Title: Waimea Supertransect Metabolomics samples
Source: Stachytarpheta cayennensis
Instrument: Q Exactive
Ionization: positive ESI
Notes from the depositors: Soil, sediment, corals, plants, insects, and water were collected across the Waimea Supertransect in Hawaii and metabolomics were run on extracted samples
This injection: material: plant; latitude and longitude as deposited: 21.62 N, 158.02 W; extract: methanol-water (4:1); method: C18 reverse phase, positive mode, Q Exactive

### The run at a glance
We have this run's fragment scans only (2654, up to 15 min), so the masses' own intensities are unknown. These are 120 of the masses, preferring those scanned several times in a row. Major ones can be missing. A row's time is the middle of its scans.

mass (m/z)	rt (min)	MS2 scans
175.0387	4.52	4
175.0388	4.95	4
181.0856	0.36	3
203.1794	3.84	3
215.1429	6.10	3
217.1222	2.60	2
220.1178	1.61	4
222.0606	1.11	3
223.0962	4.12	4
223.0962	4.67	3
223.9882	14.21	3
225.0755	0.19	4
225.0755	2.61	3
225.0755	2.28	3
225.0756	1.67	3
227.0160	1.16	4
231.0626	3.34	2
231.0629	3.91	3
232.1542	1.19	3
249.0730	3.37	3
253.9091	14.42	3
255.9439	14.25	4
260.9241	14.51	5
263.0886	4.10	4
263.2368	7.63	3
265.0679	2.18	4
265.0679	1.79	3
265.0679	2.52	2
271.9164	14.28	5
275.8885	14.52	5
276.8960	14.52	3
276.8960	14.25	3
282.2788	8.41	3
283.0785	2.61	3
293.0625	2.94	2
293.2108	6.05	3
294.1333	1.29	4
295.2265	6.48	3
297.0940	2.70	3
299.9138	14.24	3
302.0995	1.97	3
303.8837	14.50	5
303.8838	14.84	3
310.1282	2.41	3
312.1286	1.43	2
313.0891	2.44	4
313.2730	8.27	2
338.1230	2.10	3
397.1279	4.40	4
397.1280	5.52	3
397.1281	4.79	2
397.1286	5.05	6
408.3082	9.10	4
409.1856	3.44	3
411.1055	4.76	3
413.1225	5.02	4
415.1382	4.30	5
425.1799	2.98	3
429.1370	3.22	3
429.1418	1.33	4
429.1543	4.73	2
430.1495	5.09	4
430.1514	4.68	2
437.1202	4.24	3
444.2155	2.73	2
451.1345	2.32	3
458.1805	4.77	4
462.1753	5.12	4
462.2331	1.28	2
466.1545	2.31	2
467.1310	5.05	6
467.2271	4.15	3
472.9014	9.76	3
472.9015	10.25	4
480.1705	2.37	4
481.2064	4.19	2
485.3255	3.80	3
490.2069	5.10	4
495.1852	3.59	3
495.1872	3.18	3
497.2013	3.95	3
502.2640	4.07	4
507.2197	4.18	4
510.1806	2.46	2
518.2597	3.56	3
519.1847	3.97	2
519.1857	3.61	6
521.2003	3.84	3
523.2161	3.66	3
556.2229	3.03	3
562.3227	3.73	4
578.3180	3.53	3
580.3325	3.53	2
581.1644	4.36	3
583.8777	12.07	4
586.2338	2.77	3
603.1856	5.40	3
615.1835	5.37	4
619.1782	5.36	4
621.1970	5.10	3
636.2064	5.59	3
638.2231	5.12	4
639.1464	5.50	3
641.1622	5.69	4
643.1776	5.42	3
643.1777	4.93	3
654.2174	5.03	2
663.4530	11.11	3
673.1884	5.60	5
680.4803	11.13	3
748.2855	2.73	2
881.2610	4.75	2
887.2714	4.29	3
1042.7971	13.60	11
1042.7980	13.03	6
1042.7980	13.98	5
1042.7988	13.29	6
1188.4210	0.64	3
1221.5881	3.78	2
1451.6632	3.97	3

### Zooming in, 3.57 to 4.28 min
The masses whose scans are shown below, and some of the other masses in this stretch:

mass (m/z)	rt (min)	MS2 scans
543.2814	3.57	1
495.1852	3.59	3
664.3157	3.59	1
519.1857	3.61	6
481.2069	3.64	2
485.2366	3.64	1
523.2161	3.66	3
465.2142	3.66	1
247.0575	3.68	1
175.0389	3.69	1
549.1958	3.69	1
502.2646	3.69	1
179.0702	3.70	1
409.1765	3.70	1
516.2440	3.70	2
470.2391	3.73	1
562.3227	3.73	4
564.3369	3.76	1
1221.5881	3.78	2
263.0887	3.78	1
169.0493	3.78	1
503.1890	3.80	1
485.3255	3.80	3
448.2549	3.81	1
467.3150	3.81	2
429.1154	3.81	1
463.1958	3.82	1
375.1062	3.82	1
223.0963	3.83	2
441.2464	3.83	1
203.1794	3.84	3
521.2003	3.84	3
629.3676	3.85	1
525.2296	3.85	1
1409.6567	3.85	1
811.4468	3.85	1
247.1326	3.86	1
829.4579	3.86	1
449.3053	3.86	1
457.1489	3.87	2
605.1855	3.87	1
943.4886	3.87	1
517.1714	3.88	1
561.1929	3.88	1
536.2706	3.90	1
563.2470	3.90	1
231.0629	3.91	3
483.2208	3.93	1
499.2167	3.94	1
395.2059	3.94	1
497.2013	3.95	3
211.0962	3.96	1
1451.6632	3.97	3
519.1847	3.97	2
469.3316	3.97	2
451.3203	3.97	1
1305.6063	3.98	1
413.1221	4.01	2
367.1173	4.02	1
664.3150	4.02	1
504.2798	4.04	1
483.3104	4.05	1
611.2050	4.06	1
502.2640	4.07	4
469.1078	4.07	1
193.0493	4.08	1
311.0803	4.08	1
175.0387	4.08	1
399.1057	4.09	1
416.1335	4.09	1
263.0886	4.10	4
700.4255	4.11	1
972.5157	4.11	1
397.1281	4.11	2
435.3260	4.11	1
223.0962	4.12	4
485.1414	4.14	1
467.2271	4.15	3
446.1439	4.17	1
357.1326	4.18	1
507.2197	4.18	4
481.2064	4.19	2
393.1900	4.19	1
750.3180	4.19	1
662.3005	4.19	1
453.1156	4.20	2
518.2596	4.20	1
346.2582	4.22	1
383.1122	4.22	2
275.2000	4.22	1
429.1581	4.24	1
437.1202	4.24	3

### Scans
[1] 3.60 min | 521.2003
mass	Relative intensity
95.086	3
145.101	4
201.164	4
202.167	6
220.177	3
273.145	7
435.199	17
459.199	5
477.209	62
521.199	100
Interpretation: Tentative composition C24H34NaO11+. A better scan would help confirm this. Estimated probability 0.82.
Annotated peaks: 95.086: C7H11+ | 145.101: C11H13+ | 201.164: C15H21+ | 273.145: C15H22NaO3+ | 435.199: C21H32NaO8+ (C3H2O3 lost) | 459.199: C23H32NaO8+ (CH2O3 lost) | 477.209: C23H34NaO9+ (CO2 lost) | 521.199: precursor

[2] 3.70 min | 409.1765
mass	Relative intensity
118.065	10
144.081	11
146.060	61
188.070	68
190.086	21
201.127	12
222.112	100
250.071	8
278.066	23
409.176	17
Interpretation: Low-mass fragments fit 144.081 C10H10N+, 118.065 C8H8N+.

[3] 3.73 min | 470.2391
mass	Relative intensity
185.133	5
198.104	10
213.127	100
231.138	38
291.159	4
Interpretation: Ion C23H36NO9+, likely [M+NH4]+ of C23H32O9; structure open. Estimated probability 0.94.
Annotated peaks: 185.133: C14H17+ | 198.104: C14H14O+• | 213.127: C15H17O+ | 231.138: C15H19O2+ | 291.159: C17H23O4+

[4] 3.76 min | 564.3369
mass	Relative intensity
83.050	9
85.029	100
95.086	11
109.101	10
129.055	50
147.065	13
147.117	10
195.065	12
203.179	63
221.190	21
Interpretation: Ion C27H50NO11+, likely [M+NH4]+ of C27H46O11; structure open. Estimated probability 0.99.
Annotated peaks: 83.050: C5H7O+ | 85.029: C4H5O2+ | 95.086: C7H11+ | 109.101: C8H13+ | 129.055: C6H9O3+ | 147.065: C6H11O4+ | 147.117: C11H15+ | 195.065: C10H11O4+ | 203.179: C15H23+ | 221.190: C15H25O+

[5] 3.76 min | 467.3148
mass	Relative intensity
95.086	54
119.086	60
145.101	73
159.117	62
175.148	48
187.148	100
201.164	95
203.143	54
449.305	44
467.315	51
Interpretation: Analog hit: Asiatic Acid | CC1CCC2(C(=O)O)CCC3(C)C(=CCC4C5(C)CC(O)C(O)C(C)(CO)C5CCC43C)C2C1C | [M+H-H2O]+ | delta -4.0313 | -H4. That gives C30H43O4+. The scaffold is a hypothesis.
Annotated peaks: 95.086: C7H11+ | 119.086: C9H11+ | 145.101: C11H13+ | 159.117: C12H15+ | 175.148: C13H19+ | 187.148: C14H19+ | 201.164: C15H21+ | 449.305: C30H41O3+ (H2O lost) | 467.315: precursor

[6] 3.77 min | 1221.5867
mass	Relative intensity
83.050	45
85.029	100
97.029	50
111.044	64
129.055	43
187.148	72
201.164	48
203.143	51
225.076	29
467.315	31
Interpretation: The ion is C58H93O27+. Estimated probability 0.99.
Annotated peaks: 83.050: C5H7O+ | 85.029: C4H5O2+ | 97.029: C5H5O2+ | 111.044: C6H7O2+ | 129.055: C6H9O3+ | 187.148: C14H19+ | 201.164: C15H21+ | 203.143: C14H19O+ | 225.076: C11H13O5+ | 467.315: C30H43O4+

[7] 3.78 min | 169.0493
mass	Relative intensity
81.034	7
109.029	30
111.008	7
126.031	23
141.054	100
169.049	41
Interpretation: Ion C8H9O4+, likely [M+H]+ of C8H8O4; structure open. Estimated probability 0.84.
Annotated peaks: 81.034: C5H5O+ (C3H4O3 lost) | 109.029: C6H5O2+ (C2H4O2 lost) | 111.008: C5H3O3+ (C3H6O lost) | 126.031: C6H6O3+• | 141.054: C7H9O3+ (CO lost) | 169.049: precursor

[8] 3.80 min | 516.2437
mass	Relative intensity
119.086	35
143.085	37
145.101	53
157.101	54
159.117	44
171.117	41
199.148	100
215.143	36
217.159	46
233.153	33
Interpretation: Ion C24H38NO11+, likely [M+NH4]+ of C24H34O11; structure open. Estimated probability 0.99.
Annotated peaks: 119.086: C9H11+ | 143.085: C11H11+ | 145.101: C11H13+ | 157.101: C12H13+ | 159.117: C12H15+ | 171.117: C13H15+ | 199.148: C15H19+ | 215.143: C15H19O+ | 217.159: C15H21O+ | 233.153: C15H21O2+

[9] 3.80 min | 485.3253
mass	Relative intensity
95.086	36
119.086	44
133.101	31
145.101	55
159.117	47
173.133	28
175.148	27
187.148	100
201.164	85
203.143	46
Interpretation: The ion is C30H45O5+. Estimated probability 1.00. Likely class: Prenol lipids.
Annotated peaks: 95.086: C7H11+ | 119.086: C9H11+ | 133.101: C10H13+ | 145.101: C11H13+ | 159.117: C12H15+ | 173.133: C13H17+ | 175.148: C13H19+ | 187.148: C14H19+ | 201.164: C15H21+ | 203.143: C14H19O+

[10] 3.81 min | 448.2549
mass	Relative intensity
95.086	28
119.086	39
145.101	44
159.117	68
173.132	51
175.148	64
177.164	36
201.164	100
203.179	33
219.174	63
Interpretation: Ion C21H38NO9+, likely [M+NH4]+ of C21H34O9; structure open. Estimated probability 0.98.
Annotated peaks: 95.086: C7H11+ | 119.086: C9H11+ | 145.101: C11H13+ | 159.117: C12H15+ | 173.132: C13H17+ | 175.148: C13H19+ | 177.164: C13H21+ | 201.164: C15H21+ | 203.179: C15H23+ | 219.174: C15H23O+

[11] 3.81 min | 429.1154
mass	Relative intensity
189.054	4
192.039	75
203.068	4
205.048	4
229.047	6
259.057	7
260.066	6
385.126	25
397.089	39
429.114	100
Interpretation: Ion C20H22NaO9+, likely [M+Na]+ of C20H22O9; structure open. Estimated probability 0.92.
Annotated peaks: 189.054: C11H9O3+ | 192.039: C8H9NaO4+• | 203.068: C10H12NaO3+ | 229.047: C11H10NaO4+ | 259.057: C12H12NaO5+ | 385.126: C19H22NaO7+ (CO2 lost) | 397.089: C19H18NaO8+ (CH4O lost) | 429.114: precursor

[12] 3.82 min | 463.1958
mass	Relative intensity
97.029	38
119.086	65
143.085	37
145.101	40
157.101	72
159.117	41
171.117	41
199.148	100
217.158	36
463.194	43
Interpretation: The ion is C24H31O9+. Another ion of the same compound would help confirm this. Estimated probability 0.95.
Annotated peaks: 97.029: C5H5O2+ | 119.086: C9H11+ | 143.085: C11H11+ | 145.101: C11H13+ | 157.101: C12H13+ | 159.117: C12H15+ | 171.117: C13H15+ | 199.148: C15H19+ | 217.158: C15H21O+ | 463.194: precursor

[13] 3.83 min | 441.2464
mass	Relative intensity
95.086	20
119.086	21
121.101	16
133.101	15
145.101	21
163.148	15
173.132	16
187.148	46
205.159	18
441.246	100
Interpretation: Formula candidates: C23H37O8+ 0.30. Low-mass fragments fit 173.132 C13H17+, 163.148 C12H19+, 145.101 C11H13+, 133.101 C10H13+, 121.101 C9H13+, 119.086 C9H11+, 95.086 C7H11+.

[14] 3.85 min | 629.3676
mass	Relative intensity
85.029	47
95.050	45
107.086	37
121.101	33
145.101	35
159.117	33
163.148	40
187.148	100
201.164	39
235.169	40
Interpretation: Level 4: C36H53O9+.
Annotated peaks: 85.029: C4H5O2+ | 95.050: C6H7O+ | 107.086: C8H11+ | 121.101: C9H13+ | 145.101: C11H13+ | 159.117: C12H15+ | 163.148: C12H19+ | 187.148: C14H19+ | 201.164: C15H21+ | 235.169: C15H23O2+

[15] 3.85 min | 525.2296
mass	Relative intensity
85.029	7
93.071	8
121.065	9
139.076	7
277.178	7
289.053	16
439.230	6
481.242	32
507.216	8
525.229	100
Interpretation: Tentative composition C24H38NaO11+. Estimated probability 0.55.
Annotated peaks: 85.029: C4H5O2+ | 93.071: C7H9+ | 121.065: C8H9O+ | 139.076: C8H11O2+ | 277.178: C15H26NaO3+ | 289.053: C9H14NaO9+ | 439.230: C21H36NaO8+ (C3H2O3 lost) | 481.242: C23H38NaO9+ (CO2 lost) | 525.229: precursor

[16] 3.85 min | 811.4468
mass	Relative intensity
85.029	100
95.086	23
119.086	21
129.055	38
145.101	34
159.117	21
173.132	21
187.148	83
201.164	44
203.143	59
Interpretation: Ion C42H67O15+, likely [M+H]+ of C42H66O15; structure open. Estimated probability 0.89. Likely class: Prenol lipids.
Annotated peaks: 85.029: C4H5O2+ | 95.086: C7H11+ | 119.086: C9H11+ | 129.055: C6H9O3+ | 145.101: C11H13+ | 159.117: C12H15+ | 173.132: C13H17+ | 187.148: C14H19+ | 201.164: C15H21+ | 203.143: C14H19O+

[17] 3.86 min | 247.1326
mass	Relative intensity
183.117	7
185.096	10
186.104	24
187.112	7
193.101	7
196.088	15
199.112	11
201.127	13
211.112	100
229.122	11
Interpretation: The ion is C15H19O3+. Estimated probability 1.00.
Annotated peaks: 183.117: C14H15+ (CH2O2 + H2O lost) | 185.096: C13H13O+ (C2H6O2 lost) | 186.104: C13H14O+• | 187.112: C13H15O+ (C2H4O2 lost) | 193.101: C15H13+ (3 H2O lost) | 196.088: C14H12O+• | 199.112: C14H15O+ (CH4O2 lost) | 201.127: C14H17O+ (CH2O2 lost) | 211.112: C15H15O+ (2 H2O lost) | 229.122: C15H17O2+ (H2O lost)

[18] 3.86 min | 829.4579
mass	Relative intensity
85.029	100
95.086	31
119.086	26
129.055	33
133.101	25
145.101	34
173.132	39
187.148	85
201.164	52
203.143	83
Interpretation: Ion C42H69O16+, likely [M+H]+ of C42H68O16; structure open. Estimated probability 0.99.
Annotated peaks: 85.029: C4H5O2+ | 95.086: C7H11+ | 119.086: C9H11+ | 129.055: C6H9O3+ | 133.101: C10H13+ | 145.101: C11H13+ | 173.132: C13H17+ | 187.148: C14H19+ | 201.164: C15H21+ | 203.143: C14H19O+

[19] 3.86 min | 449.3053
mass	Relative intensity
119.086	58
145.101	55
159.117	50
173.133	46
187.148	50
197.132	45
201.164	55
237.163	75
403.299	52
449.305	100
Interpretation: The ion is C30H41O3+. Estimated probability 1.00. Likely class: Prenol lipids.
Annotated peaks: 119.086: C9H11+ | 145.101: C11H13+ | 159.117: C12H15+ | 173.133: C13H17+ | 187.148: C14H19+ | 197.132: C15H17+ | 201.164: C15H21+ | 237.163: C18H21+ | 403.299: C29H39O+ (CH2O2 lost) | 449.305: precursor

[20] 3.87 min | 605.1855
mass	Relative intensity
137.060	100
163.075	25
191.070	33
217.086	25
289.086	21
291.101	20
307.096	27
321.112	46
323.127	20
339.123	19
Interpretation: Ion C29H33O14+, likely [M+H]+ of C29H32O14; structure open. Estimated probability 0.83.
Annotated peaks: 137.060: C8H9O2+ | 163.075: C10H11O2+ | 191.070: C11H11O3+ | 217.086: C13H13O3+ | 289.086: C19H13O3+ | 291.101: C19H15O3+ | 307.096: C19H15O4+ | 321.112: C20H17O4+ | 323.127: C20H19O4+ | 339.123: C20H19O5+

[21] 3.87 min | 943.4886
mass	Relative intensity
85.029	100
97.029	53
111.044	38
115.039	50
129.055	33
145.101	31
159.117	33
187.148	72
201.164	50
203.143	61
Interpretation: The ion is C47H75O19+. Estimated probability 0.99. Likely class: Prenol lipids.
Annotated peaks: 85.029: C4H5O2+ | 97.029: C5H5O2+ | 111.044: C6H7O2+ | 115.039: C5H7O3+ | 129.055: C6H9O3+ | 145.101: C11H13+ | 159.117: C12H15+ | 187.148: C14H19+ | 201.164: C15H21+ | 203.143: C14H19O+

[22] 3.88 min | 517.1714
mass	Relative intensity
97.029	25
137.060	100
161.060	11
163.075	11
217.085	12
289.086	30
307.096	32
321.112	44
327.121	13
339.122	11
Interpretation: The ion is C26H29O11+. Estimated probability 0.94.
Annotated peaks: 97.029: C5H5O2+ | 137.060: C8H9O2+ | 161.060: C10H9O2+ | 163.075: C10H11O2+ | 217.085: C13H13O3+ | 289.086: C19H13O3+ | 307.096: C19H15O4+ | 321.112: C20H17O4+ | 339.122: C20H19O5+

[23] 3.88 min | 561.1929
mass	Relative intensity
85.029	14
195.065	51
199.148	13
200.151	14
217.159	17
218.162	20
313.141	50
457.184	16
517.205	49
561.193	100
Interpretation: Ion C26H34NaO12+, likely [M+Na]+ of C26H34O12; structure open. Estimated probability 0.82.
Annotated peaks: 85.029: C4H5O2+ | 195.065: C10H11O4+ | 199.148: C15H19+ | 217.159: C15H21O+ | 313.141: C17H22NaO4+ | 457.184: C23H30NaO8+ | 517.205: C25H34NaO10+ (CO2 lost) | 561.193: precursor

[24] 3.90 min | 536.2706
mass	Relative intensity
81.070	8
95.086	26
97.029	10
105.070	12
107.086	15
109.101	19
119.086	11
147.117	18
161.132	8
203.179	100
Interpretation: Ion C24H42NO12+, likely [M+NH4]+ of C24H38O12; structure open. Estimated probability 0.92.
Annotated peaks: 81.070: C6H9+ | 95.086: C7H11+ | 97.029: C5H5O2+ | 105.070: C8H9+ | 107.086: C8H11+ | 109.101: C8H13+ | 119.086: C9H11+ | 147.117: C11H15+ | 161.132: C12H17+ | 203.179: C15H23+

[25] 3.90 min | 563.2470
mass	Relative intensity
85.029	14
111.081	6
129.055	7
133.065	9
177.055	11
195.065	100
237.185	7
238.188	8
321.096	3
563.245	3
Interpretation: Low-mass fragments fit 129.055 C6H9O3+, 111.081 C7H11O+, 85.029 C4H5O2+.

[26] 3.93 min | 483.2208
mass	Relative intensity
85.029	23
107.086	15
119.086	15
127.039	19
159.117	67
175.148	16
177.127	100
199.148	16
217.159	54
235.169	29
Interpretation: The ion is C24H35O10+. Estimated probability 0.92.
Annotated peaks: 85.029: C4H5O2+ | 107.086: C8H11+ | 119.086: C9H11+ | 127.039: C6H7O3+ | 159.117: C12H15+ | 175.148: C13H19+ | 177.127: C12H17O+ | 199.148: C15H19+ | 217.159: C15H21O+ | 235.169: C15H23O2+

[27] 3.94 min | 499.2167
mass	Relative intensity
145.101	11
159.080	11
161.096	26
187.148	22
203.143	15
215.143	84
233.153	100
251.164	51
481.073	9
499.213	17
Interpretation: The ion is C24H35O11+. Estimated probability 0.99. Likely class: Prenol lipids.
Annotated peaks: 145.101: C11H13+ | 159.080: C11H11O+ | 161.096: C11H13O+ | 187.148: C14H19+ | 203.143: C14H19O+ | 215.143: C15H19O+ | 233.153: C15H21O2+ | 251.164: C15H23O3+ | 499.213: precursor

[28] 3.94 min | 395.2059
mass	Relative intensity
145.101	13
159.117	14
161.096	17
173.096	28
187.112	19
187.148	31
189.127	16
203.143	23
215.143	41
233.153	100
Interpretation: The ion is C21H31O7+. Estimated probability 0.98.
Annotated peaks: 145.101: C11H13+ | 159.117: C12H15+ | 161.096: C11H13O+ | 173.096: C12H13O+ | 187.112: C13H15O+ | 187.148: C14H19+ | 189.127: C13H17O+ | 203.143: C14H19O+ | 215.143: C15H19O+ | 233.153: C15H21O2+

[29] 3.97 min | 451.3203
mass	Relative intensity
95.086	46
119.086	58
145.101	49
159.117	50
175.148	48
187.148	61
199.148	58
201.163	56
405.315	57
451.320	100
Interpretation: The ion is C30H43O3+. Estimated probability 1.00. Likely class: Prenol lipids.
Annotated peaks: 95.086: C7H11+ | 119.086: C9H11+ | 145.101: C11H13+ | 159.117: C12H15+ | 175.148: C13H19+ | 187.148: C14H19+ | 199.148: C15H19+ | 201.163: C15H21+ | 405.315: C29H41O+ (CH2O2 lost) | 451.320: precursor

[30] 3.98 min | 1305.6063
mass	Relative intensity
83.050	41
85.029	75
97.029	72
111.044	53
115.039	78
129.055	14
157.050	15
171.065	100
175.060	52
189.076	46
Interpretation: Tentatively CC(=O)OCC1(O)COC(OC2C(O)C(OC3C(OC(=O)C45CCC(C)(C)CC4C4=CCC6C7(C)CC(O)C(OC8OC(CO)C(O)C(O)C8O)C(C)(C(=O)O)C7CCC6(C)C4(C)CC5)OC(C)C(OC(C)=O)C3O)OC(C)C2OC2OCC(O)C(O)C2O)C1O or a related isomer (C62H96O29, [M+H]+). Estimated probability 0.51.
Annotated peaks: 83.050: C5H7O+ | 85.029: C4H5O2+ | 97.029: C5H5O2+ | 111.044: C6H7O2+ | 115.039: C5H7O3+ | 129.055: C6H9O3+ | 157.050: C7H9O4+ | 171.065: C8H11O4+ | 175.060: C7H11O5+ | 189.076: C8H13O5+

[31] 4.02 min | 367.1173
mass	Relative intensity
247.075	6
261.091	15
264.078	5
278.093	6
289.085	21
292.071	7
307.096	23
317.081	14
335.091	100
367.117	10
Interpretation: Ion C21H19O6+, likely [M+H]+ of C21H18O6; structure open. Estimated probability 0.78.
Annotated peaks: 247.075: C17H11O2+ | 261.091: C18H13O2+ | 307.096: C19H15O4+ (C2H4O2 lost) | 317.081: C20H13O4+ | 335.091: C20H15O5+ (CH4O lost) | 367.117: precursor

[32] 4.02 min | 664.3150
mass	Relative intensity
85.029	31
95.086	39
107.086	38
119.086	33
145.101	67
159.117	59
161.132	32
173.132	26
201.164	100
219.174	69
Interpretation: Ion C30H50NO15+, likely [M+NH4]+ of C30H46O15; structure open. Estimated probability 0.97. Likely class: Prenol lipids.
Annotated peaks: 85.029: C4H5O2+ | 95.086: C7H11+ | 107.086: C8H11+ | 119.086: C9H11+ | 145.101: C11H13+ | 159.117: C12H15+ | 161.132: C12H17+ | 173.132: C13H17+ | 201.164: C15H21+ | 219.174: C15H23O+

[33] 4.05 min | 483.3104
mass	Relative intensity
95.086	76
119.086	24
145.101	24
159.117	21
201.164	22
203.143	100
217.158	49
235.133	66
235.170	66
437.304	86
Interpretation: Tentative composition C30H43O5+. Estimated probability 0.82.
Annotated peaks: 95.086: C7H11+ | 119.086: C9H11+ | 145.101: C11H13+ | 159.117: C12H15+ | 201.164: C15H21+ | 203.143: C14H19O+ | 217.158: C15H21O+ | 235.133: C14H19O3+ | 235.170: C15H23O2+ | 437.304: C29H41O3+ (CH2O2 lost)

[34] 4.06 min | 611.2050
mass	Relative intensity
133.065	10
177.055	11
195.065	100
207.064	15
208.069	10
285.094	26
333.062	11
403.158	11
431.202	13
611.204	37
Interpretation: No confident match or formula.

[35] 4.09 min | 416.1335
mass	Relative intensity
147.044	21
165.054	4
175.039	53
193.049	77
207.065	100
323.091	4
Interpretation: The ion is C21H22NO8+. Estimated probability 0.94.
Annotated peaks: 147.044: C9H7O2+ | 175.039: C10H7O3+ | 193.049: C10H9O4+ | 207.065: C11H11O4+

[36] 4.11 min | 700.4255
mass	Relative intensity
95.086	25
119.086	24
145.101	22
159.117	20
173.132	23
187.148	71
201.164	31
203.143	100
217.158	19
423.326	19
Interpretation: [M+NH4]+ of C36H58O12; probably CC1(C)CCC2(C(=O)OC3OC(CO)C(O)C(O)C3O)CCC3(C)C(=CCC4C5(C)CC(O)C(O)C(CO)(CO)C5CCC43C)C2C1O or a near isomer. Estimated probability 0.71.
Annotated peaks: 95.086: C7H11+ | 119.086: C9H11+ | 145.101: C11H13+ | 159.117: C12H15+ | 173.132: C13H17+ | 187.148: C14H19+ | 201.164: C15H21+ | 203.143: C14H19O+ | 217.158: C15H21O+

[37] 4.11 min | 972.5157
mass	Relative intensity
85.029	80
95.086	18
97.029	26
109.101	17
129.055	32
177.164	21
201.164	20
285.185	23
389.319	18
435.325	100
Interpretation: Ion C48H78NO19+, likely [M+NH4]+ of C48H74O19; structure open. Estimated probability 0.98.
Annotated peaks: 85.029: C4H5O2+ | 95.086: C7H11+ | 97.029: C5H5O2+ | 109.101: C8H13+ | 129.055: C6H9O3+ | 177.164: C13H21+ | 201.164: C15H21+ | 285.185: C19H25O2+ | 435.325: C30H43O2+
Candidates for C48H74O19 [M+NH4]+, with the chance of each: CC1OC(OC2C(OC3C(OC4CCC5(C)C(CCC6(C)C5CC=C5C7CC8(C)CC(OC8=O)C7(C)CCC56C)C4(C)CO)OC(C(=O)O)C(O)C3O)OC(CO)C(O)C2O)C(O)C(O)C1O, p=32% | Dumortierinoside A, CC1OC(OC2C(OC3C(OC4CCC5(C)C(CCC6(C)C5CC=C5C7CC(C)(C)CC(O)C78CC(OC8=O)C56C)C4(C)C)OC(C(=O)O)C(O)C3O)OC(CO)C(O)C2O)C(O)C(O)C1O, p=6% | CC1OC(OC2C(OC3C(OC4CCC5(C)C(CCC6(C)C5CC=C5C7CC(C)(C(=O)O)CC(=O)C7(C)CCC56C)C4(C)C)OC(C(=O)O)C(O)C3O)OC(CO)C(O)C2O)C(O)C(O)C1O, p=6% | not listed, p=56%

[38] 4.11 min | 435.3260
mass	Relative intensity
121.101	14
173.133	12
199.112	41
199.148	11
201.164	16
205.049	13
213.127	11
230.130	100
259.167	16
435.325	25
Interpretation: Tentative composition C30H43O2+. Estimated probability 0.75.
Annotated peaks: 121.101: C9H13+ | 173.133: C13H17+ | 199.112: C14H15O+ | 199.148: C15H19+ | 201.164: C15H21+ | 213.127: C15H17O+ | 230.130: C15H18O2+• | 435.325: precursor

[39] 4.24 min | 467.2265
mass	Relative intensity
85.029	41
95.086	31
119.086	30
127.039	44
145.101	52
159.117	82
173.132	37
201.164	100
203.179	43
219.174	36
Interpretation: The ion is C24H35O9+. Estimated probability 0.99. Likely class: Prenol lipids.
Annotated peaks: 85.029: C4H5O2+ | 95.086: C7H11+ | 119.086: C9H11+ | 127.039: C6H7O3+ | 145.101: C11H13+ | 159.117: C12H15+ | 173.132: C13H17+ | 201.164: C15H21+ | 203.179: C15H23+ | 219.174: C15H23O+

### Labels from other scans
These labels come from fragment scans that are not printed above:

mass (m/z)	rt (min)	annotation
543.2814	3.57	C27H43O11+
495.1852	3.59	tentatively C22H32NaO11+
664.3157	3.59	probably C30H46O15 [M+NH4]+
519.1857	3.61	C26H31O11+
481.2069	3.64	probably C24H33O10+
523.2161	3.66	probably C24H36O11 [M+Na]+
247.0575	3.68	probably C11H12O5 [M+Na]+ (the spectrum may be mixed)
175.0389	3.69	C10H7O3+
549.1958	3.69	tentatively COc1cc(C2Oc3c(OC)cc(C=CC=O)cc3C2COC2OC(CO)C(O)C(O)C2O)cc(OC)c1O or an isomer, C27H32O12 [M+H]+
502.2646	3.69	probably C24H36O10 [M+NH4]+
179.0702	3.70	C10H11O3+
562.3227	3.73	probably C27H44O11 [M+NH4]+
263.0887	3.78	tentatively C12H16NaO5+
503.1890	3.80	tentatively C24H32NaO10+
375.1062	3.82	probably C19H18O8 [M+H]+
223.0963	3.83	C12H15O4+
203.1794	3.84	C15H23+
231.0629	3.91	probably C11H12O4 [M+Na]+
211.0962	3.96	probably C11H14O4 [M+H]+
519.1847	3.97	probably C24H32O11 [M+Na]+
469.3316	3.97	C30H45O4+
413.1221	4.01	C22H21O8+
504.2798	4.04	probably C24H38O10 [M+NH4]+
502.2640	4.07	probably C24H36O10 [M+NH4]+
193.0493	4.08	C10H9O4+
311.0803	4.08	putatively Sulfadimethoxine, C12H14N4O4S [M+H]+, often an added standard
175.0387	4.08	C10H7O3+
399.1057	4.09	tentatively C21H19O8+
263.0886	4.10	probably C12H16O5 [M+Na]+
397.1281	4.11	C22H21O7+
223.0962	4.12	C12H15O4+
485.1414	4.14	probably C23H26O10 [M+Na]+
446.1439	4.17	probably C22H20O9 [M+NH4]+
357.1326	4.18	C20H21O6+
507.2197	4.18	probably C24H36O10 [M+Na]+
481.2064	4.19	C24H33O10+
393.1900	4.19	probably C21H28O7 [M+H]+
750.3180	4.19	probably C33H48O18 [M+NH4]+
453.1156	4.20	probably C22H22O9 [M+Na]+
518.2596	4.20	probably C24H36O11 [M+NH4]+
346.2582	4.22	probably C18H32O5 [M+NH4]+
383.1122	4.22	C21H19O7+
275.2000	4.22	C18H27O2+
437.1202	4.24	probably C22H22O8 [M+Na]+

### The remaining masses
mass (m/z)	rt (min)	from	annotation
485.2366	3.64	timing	probably [M+H]+ of the molecule that gives 502.2646 (C24H36O10)
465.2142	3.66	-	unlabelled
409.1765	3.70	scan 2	unlabelled
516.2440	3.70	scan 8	probably C24H34O11 [M+NH4]+
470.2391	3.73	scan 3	probably C23H32O9 [M+NH4]+
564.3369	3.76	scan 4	probably C27H46O11 [M+NH4]+
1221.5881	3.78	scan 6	C58H93O27+
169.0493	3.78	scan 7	probably C8H8O4 [M+H]+
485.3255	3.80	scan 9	C30H45O5+
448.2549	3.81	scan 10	probably C21H34O9 [M+NH4]+
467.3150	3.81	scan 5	C30H43O4+
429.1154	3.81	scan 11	probably C20H22O9 [M+Na]+
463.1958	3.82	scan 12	probably C24H31O9+
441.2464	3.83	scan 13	unlabelled
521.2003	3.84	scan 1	tentatively C24H34NaO11+
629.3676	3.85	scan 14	C36H53O9+
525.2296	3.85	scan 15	tentatively C24H38NaO11+
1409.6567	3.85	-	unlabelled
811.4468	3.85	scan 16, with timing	probably [M+H-H2O]+ of the molecule that gives 829.4579 (C42H68O16)
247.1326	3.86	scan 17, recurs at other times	C15H19O3+ (perhaps background, or a peak's tail)
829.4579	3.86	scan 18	probably C42H68O16 [M+H]+
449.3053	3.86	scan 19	C30H41O3+
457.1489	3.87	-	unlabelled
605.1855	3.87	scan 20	probably C29H32O14 [M+H]+
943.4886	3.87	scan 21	C47H75O19+
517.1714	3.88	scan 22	C26H29O11+
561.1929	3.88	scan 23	probably C26H34O12 [M+Na]+
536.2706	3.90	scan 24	probably C24H38O12 [M+NH4]+
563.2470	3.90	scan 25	unlabelled
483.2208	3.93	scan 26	C24H35O10+
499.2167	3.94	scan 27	C24H35O11+
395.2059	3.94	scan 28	C21H31O7+
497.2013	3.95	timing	probably [M+H]+ of the molecule that gives 519.1847 (C24H32O11)
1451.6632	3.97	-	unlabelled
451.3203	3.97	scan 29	C30H43O3+
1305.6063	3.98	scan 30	tentatively CC(=O)OCC1(O)COC(OC2C(O)C(OC3C(OC(=O)C45CCC(C)(C)CC4C4=CCC6C7(C)CC(O)C(OC8OC(CO)C(O)C(O)C8O)C(C)(C(=O)O)C7CCC6(C)C4(C)CC5)OC(C)C(OC(C)=O)C3O)OC(C)C2OC2OCC(O)C(O)C2O)C1O or an isomer, C62H96O29 [M+H]+
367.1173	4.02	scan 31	probably C21H18O6 [M+H]+
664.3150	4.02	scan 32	probably C30H46O15 [M+NH4]+
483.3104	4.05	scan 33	tentatively C30H43O5+
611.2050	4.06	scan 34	unlabelled
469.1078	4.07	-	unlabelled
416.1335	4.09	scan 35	C21H22NO8+
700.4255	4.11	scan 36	likely CC1(C)CCC2(C(=O)OC3OC(CO)C(O)C(O)C3O)CCC3(C)C(=CCC4C5(C)CC(O)C(O)C(CO)(CO)C5CCC43C)C2C1O or an isomer, C36H58O12 [M+NH4]+
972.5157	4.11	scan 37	probably C48H74O19 [M+NH4]+
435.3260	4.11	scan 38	tentatively C30H43O2+
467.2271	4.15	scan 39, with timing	probably [M+H-H2O]+ of the molecule that gives 502.2640 (C24H36O10)
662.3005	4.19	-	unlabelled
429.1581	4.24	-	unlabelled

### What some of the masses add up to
- At 3.69 min, 2 masses probably come from one molecule, C24H36O10: 502.2646 [M+NH4]+ and 485.2366 [M+H]+.
- At 3.86 min, 2 masses probably come from one molecule, C42H68O16: 829.4579 [M+H]+ and 811.4468 [M+H-H2O]+.
- At 3.97 min, 2 masses probably come from one molecule, C24H32O11: 519.1847 [M+Na]+ and 497.2013 [M+H]+.
- At 4.07 min, 2 masses probably come from one molecule, C24H36O10: 502.2640 [M+NH4]+ and 467.2271 [M+H-H2O]+.